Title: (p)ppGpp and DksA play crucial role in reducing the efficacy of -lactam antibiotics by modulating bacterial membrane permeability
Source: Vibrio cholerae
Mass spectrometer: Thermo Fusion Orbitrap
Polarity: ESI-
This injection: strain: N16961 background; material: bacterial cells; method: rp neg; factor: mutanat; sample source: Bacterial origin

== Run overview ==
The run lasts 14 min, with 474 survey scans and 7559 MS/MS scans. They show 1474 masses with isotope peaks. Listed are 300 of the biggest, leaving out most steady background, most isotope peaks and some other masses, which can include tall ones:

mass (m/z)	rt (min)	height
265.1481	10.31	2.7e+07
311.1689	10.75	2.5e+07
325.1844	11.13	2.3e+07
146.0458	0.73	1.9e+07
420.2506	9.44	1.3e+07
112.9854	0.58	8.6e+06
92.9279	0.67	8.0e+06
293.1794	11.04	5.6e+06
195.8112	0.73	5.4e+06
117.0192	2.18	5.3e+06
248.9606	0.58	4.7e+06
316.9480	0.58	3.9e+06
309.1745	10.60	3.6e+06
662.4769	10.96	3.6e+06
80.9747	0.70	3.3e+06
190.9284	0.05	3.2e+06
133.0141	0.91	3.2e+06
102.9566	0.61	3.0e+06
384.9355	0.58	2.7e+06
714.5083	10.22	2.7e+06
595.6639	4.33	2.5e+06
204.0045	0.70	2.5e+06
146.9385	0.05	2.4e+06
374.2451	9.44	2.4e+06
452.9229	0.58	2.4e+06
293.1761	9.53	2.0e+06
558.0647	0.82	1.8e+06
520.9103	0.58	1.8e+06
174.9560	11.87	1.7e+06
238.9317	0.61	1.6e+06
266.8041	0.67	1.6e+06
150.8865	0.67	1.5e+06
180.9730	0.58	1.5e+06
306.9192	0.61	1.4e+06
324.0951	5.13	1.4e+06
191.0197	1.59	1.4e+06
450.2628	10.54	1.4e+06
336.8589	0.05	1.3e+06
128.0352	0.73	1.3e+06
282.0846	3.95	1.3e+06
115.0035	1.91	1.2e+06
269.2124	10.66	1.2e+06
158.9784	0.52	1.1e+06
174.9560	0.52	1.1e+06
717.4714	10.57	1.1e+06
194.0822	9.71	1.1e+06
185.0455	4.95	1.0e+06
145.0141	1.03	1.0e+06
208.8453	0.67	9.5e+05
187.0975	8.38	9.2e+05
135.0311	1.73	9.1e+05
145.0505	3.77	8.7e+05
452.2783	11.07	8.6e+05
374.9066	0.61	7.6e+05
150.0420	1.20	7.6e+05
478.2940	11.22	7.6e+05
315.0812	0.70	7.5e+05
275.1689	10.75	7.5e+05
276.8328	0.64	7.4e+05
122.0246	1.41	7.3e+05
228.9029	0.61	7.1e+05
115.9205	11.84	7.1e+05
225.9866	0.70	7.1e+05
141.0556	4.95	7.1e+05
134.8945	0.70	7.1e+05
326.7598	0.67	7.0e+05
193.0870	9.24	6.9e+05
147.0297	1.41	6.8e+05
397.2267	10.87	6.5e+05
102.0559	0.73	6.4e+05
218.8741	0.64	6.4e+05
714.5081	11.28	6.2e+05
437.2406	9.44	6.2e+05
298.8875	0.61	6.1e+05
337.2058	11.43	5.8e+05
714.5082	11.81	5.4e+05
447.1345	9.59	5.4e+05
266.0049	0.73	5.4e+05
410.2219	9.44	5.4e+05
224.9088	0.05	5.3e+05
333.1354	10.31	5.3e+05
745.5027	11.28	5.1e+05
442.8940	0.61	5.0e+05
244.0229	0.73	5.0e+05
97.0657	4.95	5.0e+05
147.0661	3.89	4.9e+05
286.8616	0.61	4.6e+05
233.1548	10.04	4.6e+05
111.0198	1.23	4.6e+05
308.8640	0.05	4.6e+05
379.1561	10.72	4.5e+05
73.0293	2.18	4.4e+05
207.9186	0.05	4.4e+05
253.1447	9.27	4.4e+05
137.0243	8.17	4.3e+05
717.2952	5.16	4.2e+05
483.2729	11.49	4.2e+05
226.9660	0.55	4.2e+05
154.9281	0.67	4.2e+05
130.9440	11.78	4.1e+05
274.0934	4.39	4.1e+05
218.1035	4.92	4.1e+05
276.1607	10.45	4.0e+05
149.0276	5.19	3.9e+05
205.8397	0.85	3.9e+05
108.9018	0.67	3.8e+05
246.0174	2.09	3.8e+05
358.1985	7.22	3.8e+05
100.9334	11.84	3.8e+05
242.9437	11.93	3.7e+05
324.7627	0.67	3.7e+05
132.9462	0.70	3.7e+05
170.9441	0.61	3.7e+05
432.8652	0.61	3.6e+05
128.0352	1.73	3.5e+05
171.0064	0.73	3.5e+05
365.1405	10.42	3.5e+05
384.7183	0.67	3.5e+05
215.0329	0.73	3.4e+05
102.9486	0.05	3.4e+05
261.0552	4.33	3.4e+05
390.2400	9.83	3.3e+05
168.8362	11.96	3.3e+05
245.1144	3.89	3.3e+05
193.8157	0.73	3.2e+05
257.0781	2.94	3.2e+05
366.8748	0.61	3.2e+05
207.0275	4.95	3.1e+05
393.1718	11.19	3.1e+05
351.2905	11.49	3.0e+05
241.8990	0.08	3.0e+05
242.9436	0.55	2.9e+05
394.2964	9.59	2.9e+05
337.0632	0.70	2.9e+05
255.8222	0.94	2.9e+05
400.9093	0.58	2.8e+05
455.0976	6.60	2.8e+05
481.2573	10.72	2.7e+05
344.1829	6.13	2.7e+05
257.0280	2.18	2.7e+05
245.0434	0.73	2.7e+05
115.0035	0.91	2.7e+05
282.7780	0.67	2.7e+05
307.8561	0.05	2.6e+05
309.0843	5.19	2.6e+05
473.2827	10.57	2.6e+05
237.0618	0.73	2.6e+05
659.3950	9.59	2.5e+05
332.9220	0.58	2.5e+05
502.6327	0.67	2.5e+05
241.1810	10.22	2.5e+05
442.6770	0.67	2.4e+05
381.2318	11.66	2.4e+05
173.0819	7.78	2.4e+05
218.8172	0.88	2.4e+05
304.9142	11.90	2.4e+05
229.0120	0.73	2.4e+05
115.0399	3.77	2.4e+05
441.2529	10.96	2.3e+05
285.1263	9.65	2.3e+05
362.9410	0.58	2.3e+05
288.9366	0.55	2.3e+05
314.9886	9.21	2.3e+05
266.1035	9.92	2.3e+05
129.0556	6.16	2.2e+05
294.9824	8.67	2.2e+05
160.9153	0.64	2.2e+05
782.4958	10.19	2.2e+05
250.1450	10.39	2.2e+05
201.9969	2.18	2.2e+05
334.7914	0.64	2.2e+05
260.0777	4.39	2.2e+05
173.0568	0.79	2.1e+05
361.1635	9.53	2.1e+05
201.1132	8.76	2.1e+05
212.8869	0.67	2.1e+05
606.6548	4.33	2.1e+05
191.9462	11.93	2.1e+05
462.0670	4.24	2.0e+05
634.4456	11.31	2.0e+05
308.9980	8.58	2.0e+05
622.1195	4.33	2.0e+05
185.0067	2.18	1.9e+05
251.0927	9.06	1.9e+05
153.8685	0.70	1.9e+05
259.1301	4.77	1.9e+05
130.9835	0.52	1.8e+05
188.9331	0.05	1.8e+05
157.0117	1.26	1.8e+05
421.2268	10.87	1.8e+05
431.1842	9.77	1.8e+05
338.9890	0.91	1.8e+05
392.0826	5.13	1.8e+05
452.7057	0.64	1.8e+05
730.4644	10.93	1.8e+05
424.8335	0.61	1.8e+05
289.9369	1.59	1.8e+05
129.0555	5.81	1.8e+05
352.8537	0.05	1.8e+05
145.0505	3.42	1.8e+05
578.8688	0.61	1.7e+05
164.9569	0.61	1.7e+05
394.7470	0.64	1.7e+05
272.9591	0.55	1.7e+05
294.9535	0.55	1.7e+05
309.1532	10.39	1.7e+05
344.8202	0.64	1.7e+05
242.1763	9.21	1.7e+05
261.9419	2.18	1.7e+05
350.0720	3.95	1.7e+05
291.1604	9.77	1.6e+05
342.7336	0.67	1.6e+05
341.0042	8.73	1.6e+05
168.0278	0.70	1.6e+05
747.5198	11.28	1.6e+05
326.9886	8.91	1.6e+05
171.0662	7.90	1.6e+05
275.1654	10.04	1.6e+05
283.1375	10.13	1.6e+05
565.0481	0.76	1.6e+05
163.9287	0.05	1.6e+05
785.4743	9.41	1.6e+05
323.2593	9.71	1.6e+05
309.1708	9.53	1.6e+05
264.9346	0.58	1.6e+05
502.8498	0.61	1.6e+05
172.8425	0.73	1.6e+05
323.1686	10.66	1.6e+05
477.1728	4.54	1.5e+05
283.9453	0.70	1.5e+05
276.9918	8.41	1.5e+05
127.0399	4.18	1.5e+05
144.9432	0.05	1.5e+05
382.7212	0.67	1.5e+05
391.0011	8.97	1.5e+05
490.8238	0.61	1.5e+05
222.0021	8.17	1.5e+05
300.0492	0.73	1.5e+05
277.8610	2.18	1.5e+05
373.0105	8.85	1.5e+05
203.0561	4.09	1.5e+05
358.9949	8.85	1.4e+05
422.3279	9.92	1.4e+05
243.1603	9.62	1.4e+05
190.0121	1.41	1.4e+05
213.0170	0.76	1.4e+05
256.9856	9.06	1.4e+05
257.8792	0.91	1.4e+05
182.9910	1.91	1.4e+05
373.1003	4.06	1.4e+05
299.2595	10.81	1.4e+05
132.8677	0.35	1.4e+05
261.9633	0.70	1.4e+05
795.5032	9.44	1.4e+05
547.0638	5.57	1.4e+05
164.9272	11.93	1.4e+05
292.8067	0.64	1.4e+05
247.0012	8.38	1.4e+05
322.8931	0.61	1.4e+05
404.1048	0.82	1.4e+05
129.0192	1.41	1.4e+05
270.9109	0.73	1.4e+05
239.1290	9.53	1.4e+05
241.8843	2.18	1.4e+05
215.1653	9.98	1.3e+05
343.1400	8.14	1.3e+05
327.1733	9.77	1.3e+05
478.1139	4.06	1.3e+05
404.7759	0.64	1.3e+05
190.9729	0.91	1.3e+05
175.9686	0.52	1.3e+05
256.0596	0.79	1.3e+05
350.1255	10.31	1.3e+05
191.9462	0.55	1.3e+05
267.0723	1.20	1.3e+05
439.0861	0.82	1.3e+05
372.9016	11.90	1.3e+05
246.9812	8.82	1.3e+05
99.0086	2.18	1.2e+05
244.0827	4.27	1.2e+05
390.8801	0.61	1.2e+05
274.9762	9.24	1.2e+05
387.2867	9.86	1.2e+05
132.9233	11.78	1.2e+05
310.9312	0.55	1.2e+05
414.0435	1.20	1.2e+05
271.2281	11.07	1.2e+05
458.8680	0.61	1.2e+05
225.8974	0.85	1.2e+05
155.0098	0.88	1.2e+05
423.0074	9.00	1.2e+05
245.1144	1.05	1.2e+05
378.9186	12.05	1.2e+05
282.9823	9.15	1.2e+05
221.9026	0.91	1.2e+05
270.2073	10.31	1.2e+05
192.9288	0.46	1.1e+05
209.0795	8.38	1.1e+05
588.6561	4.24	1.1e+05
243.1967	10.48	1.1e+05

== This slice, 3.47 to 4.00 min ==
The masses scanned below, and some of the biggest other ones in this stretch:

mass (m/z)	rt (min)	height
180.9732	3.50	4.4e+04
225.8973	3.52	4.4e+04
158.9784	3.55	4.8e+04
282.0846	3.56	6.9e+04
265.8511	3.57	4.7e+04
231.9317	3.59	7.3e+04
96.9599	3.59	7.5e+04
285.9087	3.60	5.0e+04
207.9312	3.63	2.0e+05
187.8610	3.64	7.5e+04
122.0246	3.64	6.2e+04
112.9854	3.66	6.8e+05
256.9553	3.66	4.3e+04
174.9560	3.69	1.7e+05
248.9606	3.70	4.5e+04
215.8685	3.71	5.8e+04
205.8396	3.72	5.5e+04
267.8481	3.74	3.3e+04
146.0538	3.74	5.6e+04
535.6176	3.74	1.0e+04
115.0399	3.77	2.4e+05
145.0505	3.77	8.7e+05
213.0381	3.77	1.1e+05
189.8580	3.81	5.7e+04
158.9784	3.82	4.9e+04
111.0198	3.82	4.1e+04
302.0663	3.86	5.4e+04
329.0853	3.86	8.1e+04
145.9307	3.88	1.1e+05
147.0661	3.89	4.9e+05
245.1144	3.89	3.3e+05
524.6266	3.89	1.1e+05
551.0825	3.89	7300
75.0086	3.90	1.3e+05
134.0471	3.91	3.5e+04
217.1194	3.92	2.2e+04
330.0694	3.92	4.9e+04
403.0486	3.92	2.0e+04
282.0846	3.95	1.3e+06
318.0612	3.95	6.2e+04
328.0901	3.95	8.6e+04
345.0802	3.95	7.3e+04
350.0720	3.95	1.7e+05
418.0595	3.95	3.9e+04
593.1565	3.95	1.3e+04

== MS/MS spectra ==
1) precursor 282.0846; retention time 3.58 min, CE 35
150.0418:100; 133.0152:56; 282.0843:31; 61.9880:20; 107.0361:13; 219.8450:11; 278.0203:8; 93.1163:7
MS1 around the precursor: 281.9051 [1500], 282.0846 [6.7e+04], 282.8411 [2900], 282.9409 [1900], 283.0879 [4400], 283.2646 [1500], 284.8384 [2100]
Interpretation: Ion formula C10H12N5O5-; adduct and structure open.
Peak assignments:
  282.0843 C10H12N5O5- precursor
  150.0418 C5H4N5O-
  107.0361 C4H3N4-

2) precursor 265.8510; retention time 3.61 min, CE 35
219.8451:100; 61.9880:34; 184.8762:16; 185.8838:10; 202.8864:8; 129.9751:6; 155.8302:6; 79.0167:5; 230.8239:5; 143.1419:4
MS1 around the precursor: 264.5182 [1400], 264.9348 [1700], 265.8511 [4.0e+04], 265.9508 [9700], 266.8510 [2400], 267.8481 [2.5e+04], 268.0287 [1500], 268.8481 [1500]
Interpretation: Reads as inorganic or metal-containing ion.

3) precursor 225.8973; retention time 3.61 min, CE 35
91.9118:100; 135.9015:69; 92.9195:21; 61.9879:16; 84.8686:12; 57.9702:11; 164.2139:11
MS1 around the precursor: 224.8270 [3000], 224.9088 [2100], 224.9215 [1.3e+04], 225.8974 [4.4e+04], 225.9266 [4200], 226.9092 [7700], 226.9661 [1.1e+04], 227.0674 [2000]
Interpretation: Reads as inorganic or metal-containing ion.

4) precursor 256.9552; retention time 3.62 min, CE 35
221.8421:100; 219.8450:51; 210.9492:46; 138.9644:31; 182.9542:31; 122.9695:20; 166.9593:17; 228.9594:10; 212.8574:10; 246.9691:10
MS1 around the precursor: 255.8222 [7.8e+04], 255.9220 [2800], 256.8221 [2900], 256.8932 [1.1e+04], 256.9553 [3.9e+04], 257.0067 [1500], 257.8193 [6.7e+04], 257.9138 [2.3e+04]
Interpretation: Reads as inorganic or metal-containing ion.

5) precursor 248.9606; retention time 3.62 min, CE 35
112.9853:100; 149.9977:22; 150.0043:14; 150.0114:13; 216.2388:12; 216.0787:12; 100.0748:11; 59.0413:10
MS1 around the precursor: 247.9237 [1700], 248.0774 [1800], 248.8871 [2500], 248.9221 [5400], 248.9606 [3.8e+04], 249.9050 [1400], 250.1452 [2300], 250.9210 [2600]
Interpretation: Reads as inorganic or metal-containing ion.

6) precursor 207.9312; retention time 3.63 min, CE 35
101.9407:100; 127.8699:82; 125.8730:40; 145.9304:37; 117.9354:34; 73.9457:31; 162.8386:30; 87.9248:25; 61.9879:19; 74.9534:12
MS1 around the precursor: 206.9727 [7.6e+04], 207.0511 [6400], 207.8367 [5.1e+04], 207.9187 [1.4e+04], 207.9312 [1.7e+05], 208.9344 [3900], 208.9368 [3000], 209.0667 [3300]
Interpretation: Reads as inorganic or metal-containing ion.

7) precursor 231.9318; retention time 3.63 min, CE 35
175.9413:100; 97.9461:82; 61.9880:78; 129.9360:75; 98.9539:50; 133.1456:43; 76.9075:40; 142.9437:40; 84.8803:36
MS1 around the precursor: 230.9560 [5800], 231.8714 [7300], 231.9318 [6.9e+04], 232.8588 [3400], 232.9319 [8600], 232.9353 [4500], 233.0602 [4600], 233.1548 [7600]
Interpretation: Reads as inorganic or metal-containing ion.

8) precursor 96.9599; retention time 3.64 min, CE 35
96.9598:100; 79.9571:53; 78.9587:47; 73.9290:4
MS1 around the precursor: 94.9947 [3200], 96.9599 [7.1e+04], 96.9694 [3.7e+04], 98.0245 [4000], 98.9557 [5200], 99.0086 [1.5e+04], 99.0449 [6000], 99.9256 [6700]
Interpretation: Reads as inorganic or metal-containing ion. This scan alone may not settle the call.

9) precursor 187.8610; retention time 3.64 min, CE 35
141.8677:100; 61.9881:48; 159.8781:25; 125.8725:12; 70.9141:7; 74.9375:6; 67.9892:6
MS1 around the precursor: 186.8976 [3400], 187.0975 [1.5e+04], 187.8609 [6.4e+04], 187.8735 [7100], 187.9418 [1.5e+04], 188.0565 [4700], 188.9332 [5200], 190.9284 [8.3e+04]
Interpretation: Reads as inorganic or metal-containing ion. This scan alone may not settle the call.

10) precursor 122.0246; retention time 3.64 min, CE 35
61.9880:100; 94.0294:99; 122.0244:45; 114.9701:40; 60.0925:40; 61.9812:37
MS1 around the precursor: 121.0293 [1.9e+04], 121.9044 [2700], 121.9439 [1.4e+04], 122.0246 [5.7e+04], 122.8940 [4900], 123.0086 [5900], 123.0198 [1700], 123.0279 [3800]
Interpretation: Tentative composition C6H4NO2-. This scan alone may not settle the call. Some main peaks are unassigned, so the spectrum may be mixed.

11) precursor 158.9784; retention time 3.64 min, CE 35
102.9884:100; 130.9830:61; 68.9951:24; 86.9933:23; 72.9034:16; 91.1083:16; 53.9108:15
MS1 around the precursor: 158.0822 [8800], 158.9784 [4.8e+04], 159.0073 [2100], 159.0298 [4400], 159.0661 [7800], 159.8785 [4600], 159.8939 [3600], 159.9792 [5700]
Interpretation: Probably not a sample metabolite as such: magnesium adduct ion, MgC3H3O6-.

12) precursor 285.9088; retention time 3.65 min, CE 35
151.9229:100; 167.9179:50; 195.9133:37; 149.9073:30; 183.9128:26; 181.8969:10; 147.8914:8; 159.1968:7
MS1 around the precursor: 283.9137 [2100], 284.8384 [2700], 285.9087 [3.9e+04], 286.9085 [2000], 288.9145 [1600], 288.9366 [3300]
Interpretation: Reads as inorganic or metal-containing ion.

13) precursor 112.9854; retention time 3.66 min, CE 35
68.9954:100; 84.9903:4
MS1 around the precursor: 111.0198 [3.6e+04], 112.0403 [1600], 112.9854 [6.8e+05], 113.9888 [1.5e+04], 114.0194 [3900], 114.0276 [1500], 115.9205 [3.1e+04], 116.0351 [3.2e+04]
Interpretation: [M-H]- of C2HF3O2; best candidate, uncertain: Trifluoroacetic acid, O=C(O)C(F)(F)F.
Chance of each structure for C2HF3O2 [M-H]-:
  Trifluoroacetic acid, O=C(O)C(F)(F)F: 0.51
  none of these: 0.49
Peak assignments:
  84.9903 CF3O- (CO lost)
  68.9954 CF3- (CO2 lost)

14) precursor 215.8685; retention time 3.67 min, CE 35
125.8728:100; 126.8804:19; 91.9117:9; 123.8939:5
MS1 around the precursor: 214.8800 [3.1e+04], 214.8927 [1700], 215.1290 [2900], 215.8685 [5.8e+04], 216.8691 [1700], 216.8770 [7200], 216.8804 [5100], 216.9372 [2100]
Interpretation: Reads as inorganic or metal-containing ion.

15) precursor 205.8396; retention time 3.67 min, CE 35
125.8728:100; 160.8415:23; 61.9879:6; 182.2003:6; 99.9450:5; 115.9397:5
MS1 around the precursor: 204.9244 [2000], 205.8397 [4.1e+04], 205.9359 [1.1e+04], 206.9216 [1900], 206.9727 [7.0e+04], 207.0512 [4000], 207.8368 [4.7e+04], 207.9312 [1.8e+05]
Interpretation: Reads as inorganic or metal-containing ion. This scan alone may not settle the call.

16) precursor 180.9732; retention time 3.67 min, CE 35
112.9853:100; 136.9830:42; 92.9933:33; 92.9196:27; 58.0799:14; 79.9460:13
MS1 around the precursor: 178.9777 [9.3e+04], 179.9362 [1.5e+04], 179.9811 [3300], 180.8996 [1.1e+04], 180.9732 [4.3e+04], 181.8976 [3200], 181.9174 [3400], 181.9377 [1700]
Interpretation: Likely Trifluoroacetic acid, O=C(O)C(F)(F)F (C2HF3O2, [M-H+HCOONa]-). Another ion of the same compound would help confirm this.
Peak assignments:
  136.9830 C2HF3NaO2- (CO2 lost)
  112.9853 C2F3O2- (CHNaO2 lost)

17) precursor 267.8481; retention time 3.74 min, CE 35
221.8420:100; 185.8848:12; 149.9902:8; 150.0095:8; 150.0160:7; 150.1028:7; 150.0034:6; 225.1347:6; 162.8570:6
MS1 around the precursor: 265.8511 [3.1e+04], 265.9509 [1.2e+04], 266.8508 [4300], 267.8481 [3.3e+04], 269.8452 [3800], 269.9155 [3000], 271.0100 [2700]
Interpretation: Reads as inorganic or metal-containing ion. This scan alone may not settle the call.

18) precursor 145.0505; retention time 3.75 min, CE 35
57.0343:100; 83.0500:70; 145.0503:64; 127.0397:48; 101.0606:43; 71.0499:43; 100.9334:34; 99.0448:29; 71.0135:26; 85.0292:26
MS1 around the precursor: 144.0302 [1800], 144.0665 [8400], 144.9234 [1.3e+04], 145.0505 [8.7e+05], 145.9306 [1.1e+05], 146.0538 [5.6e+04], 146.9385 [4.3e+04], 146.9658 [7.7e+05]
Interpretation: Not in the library, but it fragments like 3-Hydroxyglutaric acid (O=C(O)CC(O)CC(=O)O) offset by -1.9793 = +CH2 -O. Likely C6H10O4, observed as [M-H]-. The formula is firmer than the structure.
Peak assignments:
  145.0503 C6H9O4- precursor
  127.0397 C6H7O3- (H2O lost)
  101.0606 C5H9O2- (CO2 lost)
  99.0448 C5H7O2- (CH2O2 lost)
  85.0292 C4H5O2- (C2H4O2 lost)
  83.0500 C5H7O- (CH2O3 lost)
  57.0343 C3H5O- (C3H4O3 lost)

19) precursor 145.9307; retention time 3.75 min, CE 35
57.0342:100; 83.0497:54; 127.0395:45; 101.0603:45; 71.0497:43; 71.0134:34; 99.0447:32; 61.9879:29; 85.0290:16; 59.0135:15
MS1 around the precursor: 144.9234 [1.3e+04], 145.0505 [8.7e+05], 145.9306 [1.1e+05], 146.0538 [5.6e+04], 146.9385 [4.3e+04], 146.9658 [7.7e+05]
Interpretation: Reads as inorganic or metal-containing ion. This scan alone may not settle the call.

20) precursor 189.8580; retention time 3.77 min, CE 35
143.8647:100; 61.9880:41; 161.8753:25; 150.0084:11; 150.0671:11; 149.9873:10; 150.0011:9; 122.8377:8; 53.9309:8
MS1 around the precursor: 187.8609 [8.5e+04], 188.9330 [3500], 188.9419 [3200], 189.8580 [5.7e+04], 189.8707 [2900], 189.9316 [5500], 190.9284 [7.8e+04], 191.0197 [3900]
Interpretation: Reads as inorganic or metal-containing ion. This scan alone may not settle the call.

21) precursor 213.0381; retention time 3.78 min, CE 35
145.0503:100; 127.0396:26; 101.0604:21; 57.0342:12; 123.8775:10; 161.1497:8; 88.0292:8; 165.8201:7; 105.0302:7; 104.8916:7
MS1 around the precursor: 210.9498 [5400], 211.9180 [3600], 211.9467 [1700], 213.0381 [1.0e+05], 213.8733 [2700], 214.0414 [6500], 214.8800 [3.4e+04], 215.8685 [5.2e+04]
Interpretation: Comes out with scan 18, and the two masses fit one molecule, C6H10O4, as [M-H]- there and [M-H+HCOONa]- here. So this ion is probably C7H10NaO6-.
Peak assignments:
  145.0503 C6H9O4- (CHNaO2 lost)
  127.0396 C6H7O3- (CH3NaO3 lost)
  101.0604 C5H9O2-
  57.0342 C3H5O-

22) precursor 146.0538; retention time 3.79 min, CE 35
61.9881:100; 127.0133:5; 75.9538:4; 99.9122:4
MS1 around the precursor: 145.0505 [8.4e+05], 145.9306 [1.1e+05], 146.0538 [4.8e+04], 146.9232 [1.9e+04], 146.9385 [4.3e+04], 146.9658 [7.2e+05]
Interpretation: Tentative composition C6H9O4-. The selected precursor is its M+1 isotope peak. The spectrum may be mixed.

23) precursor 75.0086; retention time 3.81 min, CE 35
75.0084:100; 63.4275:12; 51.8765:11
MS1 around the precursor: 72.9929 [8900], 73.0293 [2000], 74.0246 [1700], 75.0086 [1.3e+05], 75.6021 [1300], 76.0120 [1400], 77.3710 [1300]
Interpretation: Ion formula C2H3O3-; adduct and structure open. This scan alone may not settle the call.

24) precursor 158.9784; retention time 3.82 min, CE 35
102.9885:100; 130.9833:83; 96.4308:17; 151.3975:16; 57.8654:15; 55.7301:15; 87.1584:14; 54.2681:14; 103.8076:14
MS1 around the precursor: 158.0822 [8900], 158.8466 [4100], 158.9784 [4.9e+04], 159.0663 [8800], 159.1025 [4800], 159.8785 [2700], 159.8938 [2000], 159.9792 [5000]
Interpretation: Probably not a sample metabolite as such: magnesium adduct ion, MgC3H3O6-. This scan alone may not settle the call.

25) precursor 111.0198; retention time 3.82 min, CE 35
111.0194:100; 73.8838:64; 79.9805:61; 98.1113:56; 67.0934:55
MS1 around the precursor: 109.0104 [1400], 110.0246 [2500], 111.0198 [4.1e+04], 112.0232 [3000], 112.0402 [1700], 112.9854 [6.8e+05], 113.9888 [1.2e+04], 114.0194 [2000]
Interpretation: Tentative composition C4H3N2O2-. May be an in-source fragment. Some main peaks are unassigned, so the spectrum may be mixed.

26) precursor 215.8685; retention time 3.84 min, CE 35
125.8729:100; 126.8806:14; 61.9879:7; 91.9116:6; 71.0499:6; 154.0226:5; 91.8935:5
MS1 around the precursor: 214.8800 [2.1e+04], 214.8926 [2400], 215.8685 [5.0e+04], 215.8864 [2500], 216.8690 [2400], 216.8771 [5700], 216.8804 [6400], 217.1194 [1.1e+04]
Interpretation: Reads as inorganic or metal-containing ion.

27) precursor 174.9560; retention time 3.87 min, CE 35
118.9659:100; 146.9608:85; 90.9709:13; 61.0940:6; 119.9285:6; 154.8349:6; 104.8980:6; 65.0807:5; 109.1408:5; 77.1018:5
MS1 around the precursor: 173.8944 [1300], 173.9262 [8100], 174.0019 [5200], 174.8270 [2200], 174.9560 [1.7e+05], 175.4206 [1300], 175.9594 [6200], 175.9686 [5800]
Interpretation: Probably not a sample metabolite as such: calcium adduct ion, CaC3H3O6-.

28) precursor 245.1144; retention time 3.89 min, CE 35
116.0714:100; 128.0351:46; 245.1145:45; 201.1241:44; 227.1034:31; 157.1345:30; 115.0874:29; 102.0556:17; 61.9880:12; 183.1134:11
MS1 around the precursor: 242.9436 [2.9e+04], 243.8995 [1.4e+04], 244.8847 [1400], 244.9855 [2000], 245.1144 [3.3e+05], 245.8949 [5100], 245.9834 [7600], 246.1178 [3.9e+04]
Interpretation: Val-Glu, C10H18N2O5, [M-H]-, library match (level 2). SMILES CC(C)C(N)C(=O)NC(CCC(=O)O)C(=O)O.
Peak assignments:
  245.1145 C10H17N2O5- precursor
  227.1034 C10H15N2O4- (H2O lost)
  201.1241 C9H17N2O3- (CO2 lost)
  183.1134 C9H15N2O2- (CH2O3 lost)
  157.1345 C8H17N2O- (C2O4 lost)
  128.0351 C5H6NO3-
  116.0714 C5H10NO2-
  115.0874 C5H11N2O-
  102.0556 C4H8NO2-

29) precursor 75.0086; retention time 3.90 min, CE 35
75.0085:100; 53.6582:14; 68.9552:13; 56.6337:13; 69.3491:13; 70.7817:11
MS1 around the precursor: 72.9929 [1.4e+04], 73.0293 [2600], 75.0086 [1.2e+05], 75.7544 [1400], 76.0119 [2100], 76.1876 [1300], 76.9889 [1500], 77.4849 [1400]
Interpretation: Ion formula C2H3O3-; adduct and structure open. This scan alone may not settle the call.

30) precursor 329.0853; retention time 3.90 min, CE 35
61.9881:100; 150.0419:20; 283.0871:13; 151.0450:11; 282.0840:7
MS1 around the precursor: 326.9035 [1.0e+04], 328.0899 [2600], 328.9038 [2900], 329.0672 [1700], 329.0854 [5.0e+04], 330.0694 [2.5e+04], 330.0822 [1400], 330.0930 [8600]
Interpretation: No confident formula. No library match.

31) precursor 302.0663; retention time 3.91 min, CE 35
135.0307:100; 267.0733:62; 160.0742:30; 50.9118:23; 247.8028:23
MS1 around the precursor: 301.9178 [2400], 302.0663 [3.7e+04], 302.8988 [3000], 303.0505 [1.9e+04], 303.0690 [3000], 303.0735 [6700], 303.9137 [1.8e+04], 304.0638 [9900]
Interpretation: Tentative composition C10H13ClN5O4-. Another ion of the same compound would help confirm this.
Peak assignments:
  135.0307 C5H3N4O-

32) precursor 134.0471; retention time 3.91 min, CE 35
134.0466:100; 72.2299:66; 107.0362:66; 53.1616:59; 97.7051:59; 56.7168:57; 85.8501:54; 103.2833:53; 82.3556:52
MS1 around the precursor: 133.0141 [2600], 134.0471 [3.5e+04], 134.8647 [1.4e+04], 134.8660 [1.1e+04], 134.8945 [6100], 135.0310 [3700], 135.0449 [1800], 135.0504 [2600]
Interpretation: Tentative composition C5H4N5-. This scan alone may not settle the call. Some main peaks are unassigned, so the spectrum may be mixed.

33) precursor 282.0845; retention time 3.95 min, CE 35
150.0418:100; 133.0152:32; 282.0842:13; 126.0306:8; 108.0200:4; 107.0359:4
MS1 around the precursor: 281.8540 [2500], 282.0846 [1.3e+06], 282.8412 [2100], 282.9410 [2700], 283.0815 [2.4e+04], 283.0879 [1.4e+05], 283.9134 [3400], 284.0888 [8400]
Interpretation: [M-H]- of Guanosine (C10H13N5O5); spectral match. Nc1nc(=O)c2ncn(C3OC(CO)C(O)C3O)c2[nH]1. Compound class: Nucleosides, nucleotides, and analogues > Purine nucleosides.
Peak assignments:
  282.0842 C10H12N5O5- precursor
  150.0418 C5H4N5O-
  126.0306 C4H4N3O2-
  108.0200 C4H2N3O-
  107.0359 C4H3N4-

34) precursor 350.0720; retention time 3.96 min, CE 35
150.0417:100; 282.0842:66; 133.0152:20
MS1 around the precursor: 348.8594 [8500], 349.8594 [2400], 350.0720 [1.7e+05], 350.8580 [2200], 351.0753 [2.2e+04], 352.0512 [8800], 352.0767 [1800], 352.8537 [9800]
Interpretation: Comes out with scan 33, and together they fit one molecule, C10H13N5O5, as [M-H]- there and [M-H+HCOONa]- here. [M-H+HCOONa]- of C10H13N5O5; a weak lead is Guanosine, Nc1nc2c(ncn2C2OC(CO)C(O)C2O)c(=O)[nH]1 or something close to it. Another ion of the same compound would help confirm this.
Peak assignments:
  282.0842 C10H12N5O5- (CHNaO2 lost)
  150.0417 C5H4N5O-

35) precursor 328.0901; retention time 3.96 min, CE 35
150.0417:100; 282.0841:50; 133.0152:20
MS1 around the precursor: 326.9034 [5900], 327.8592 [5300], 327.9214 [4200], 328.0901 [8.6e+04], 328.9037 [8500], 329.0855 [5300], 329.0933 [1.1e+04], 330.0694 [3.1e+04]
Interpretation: Comes out with scan 33, and the two masses fit one molecule, C10H13N5O5, as [M-H]- there and [M+HCOO]- here. That would make the ion C11H14N5O7-.
Peak assignments:
  282.0841 C10H12N5O5- (CH2O2 lost)
  150.0417 C5H4N5O-

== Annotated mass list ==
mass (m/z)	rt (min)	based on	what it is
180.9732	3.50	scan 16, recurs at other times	likely Trifluoroacetic acid, C2HF3O2 [M-H+HCOONa]-, usually a lab contaminant (perhaps background, or a peak's tail)
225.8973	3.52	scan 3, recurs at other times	probably an inorganic or metal-containing ion (perhaps background, or a peak's tail)
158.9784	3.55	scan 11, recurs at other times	probably a magnesium adduct ion (perhaps background, or a peak's tail)
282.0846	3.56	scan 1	C10H12N5O5-
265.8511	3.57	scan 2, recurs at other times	probably an inorganic or metal-containing ion (perhaps background, or a peak's tail)
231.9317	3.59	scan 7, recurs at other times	probably an inorganic or metal-containing ion (perhaps background, or a peak's tail)
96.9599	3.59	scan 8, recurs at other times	probably an inorganic or metal-containing ion (perhaps background, or a peak's tail)
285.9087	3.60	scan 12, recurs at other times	probably an inorganic or metal-containing ion (perhaps background, or a peak's tail)
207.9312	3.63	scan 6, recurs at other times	probably an inorganic or metal-containing ion (perhaps background, or a peak's tail)
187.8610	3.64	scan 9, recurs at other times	probably an inorganic or metal-containing ion (perhaps background, or a peak's tail)
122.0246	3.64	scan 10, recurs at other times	tentatively C6H4NO2- (the spectrum may be mixed) (perhaps background, or a peak's tail)
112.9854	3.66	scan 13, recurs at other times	tentatively Trifluoroacetic acid, C2HF3O2 [M-H]-, usually a lab contaminant (perhaps background, or a peak's tail)
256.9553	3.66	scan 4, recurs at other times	probably an inorganic or metal-containing ion (perhaps background, or a peak's tail)
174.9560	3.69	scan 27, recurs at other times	probably a calcium adduct ion (perhaps background, or a peak's tail)
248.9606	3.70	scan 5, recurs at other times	probably an inorganic or metal-containing ion (perhaps background, or a peak's tail)
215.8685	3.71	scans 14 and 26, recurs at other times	probably an inorganic or metal-containing ion (perhaps background, or a peak's tail)
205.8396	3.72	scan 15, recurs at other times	probably an inorganic or metal-containing ion (perhaps background, or a peak's tail)
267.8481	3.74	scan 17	probably an inorganic or metal-containing ion
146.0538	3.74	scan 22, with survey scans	probably an isotope peak of 145.0505
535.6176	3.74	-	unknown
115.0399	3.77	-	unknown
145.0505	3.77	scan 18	probably C6H10O4 [M-H]-
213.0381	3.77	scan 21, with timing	probably [M-H+HCOONa]- of the molecule that gives 145.0505 (C6H10O4)
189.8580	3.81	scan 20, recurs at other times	probably an inorganic or metal-containing ion (perhaps background, or a peak's tail)
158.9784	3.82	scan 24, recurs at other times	probably a magnesium adduct ion (perhaps background, or a peak's tail)
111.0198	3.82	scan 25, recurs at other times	tentatively C4H3N2O2- (the spectrum may be mixed) (perhaps background, or a peak's tail)
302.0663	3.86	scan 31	tentatively C10H13ClN5O4-
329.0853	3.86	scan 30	unknown
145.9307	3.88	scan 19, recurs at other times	probably an inorganic or metal-containing ion (perhaps background, or a peak's tail)
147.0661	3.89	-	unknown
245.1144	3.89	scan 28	putatively Val-Glu, C10H18N2O5 [M-H]-
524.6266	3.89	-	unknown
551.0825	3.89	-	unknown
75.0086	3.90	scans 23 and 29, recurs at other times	probably C2H3O3- (perhaps background, or a peak's tail)
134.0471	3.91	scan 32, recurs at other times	tentatively C5H4N5- (the spectrum may be mixed) (perhaps background, or a peak's tail)
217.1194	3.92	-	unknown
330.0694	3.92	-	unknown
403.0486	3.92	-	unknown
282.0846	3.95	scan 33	putatively Guanosine, C10H13N5O5 [M-H]-
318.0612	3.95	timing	probably [M+Cl]- of the molecule that gives 282.0846 (putatively Guanosine)
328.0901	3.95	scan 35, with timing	probably [M+HCOO]- of the molecule that gives 282.0846 (putatively Guanosine)
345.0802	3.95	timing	probably [M+NO3]- of the molecule that gives 282.0846 (putatively Guanosine)
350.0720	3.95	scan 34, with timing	probably [M-H+HCOONa]- of the molecule that gives 282.0846 (putatively Guanosine)
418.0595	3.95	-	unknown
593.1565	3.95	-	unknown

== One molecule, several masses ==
- At 3.77 min, 2 masses probably come from one molecule, C6H10O4: 145.0505 [M-H]- and 213.0381 [M-H+HCOONa]-.
- At 3.95 min, 5 masses probably come from one molecule, putatively Guanosine (C10H13N5O5): 282.0846 [M-H]-, 328.0901 [M+HCOO]-, 318.0612 [M+Cl]-, 345.0802 [M+NO3]- and 350.0720 [M-H+HCOONa]-.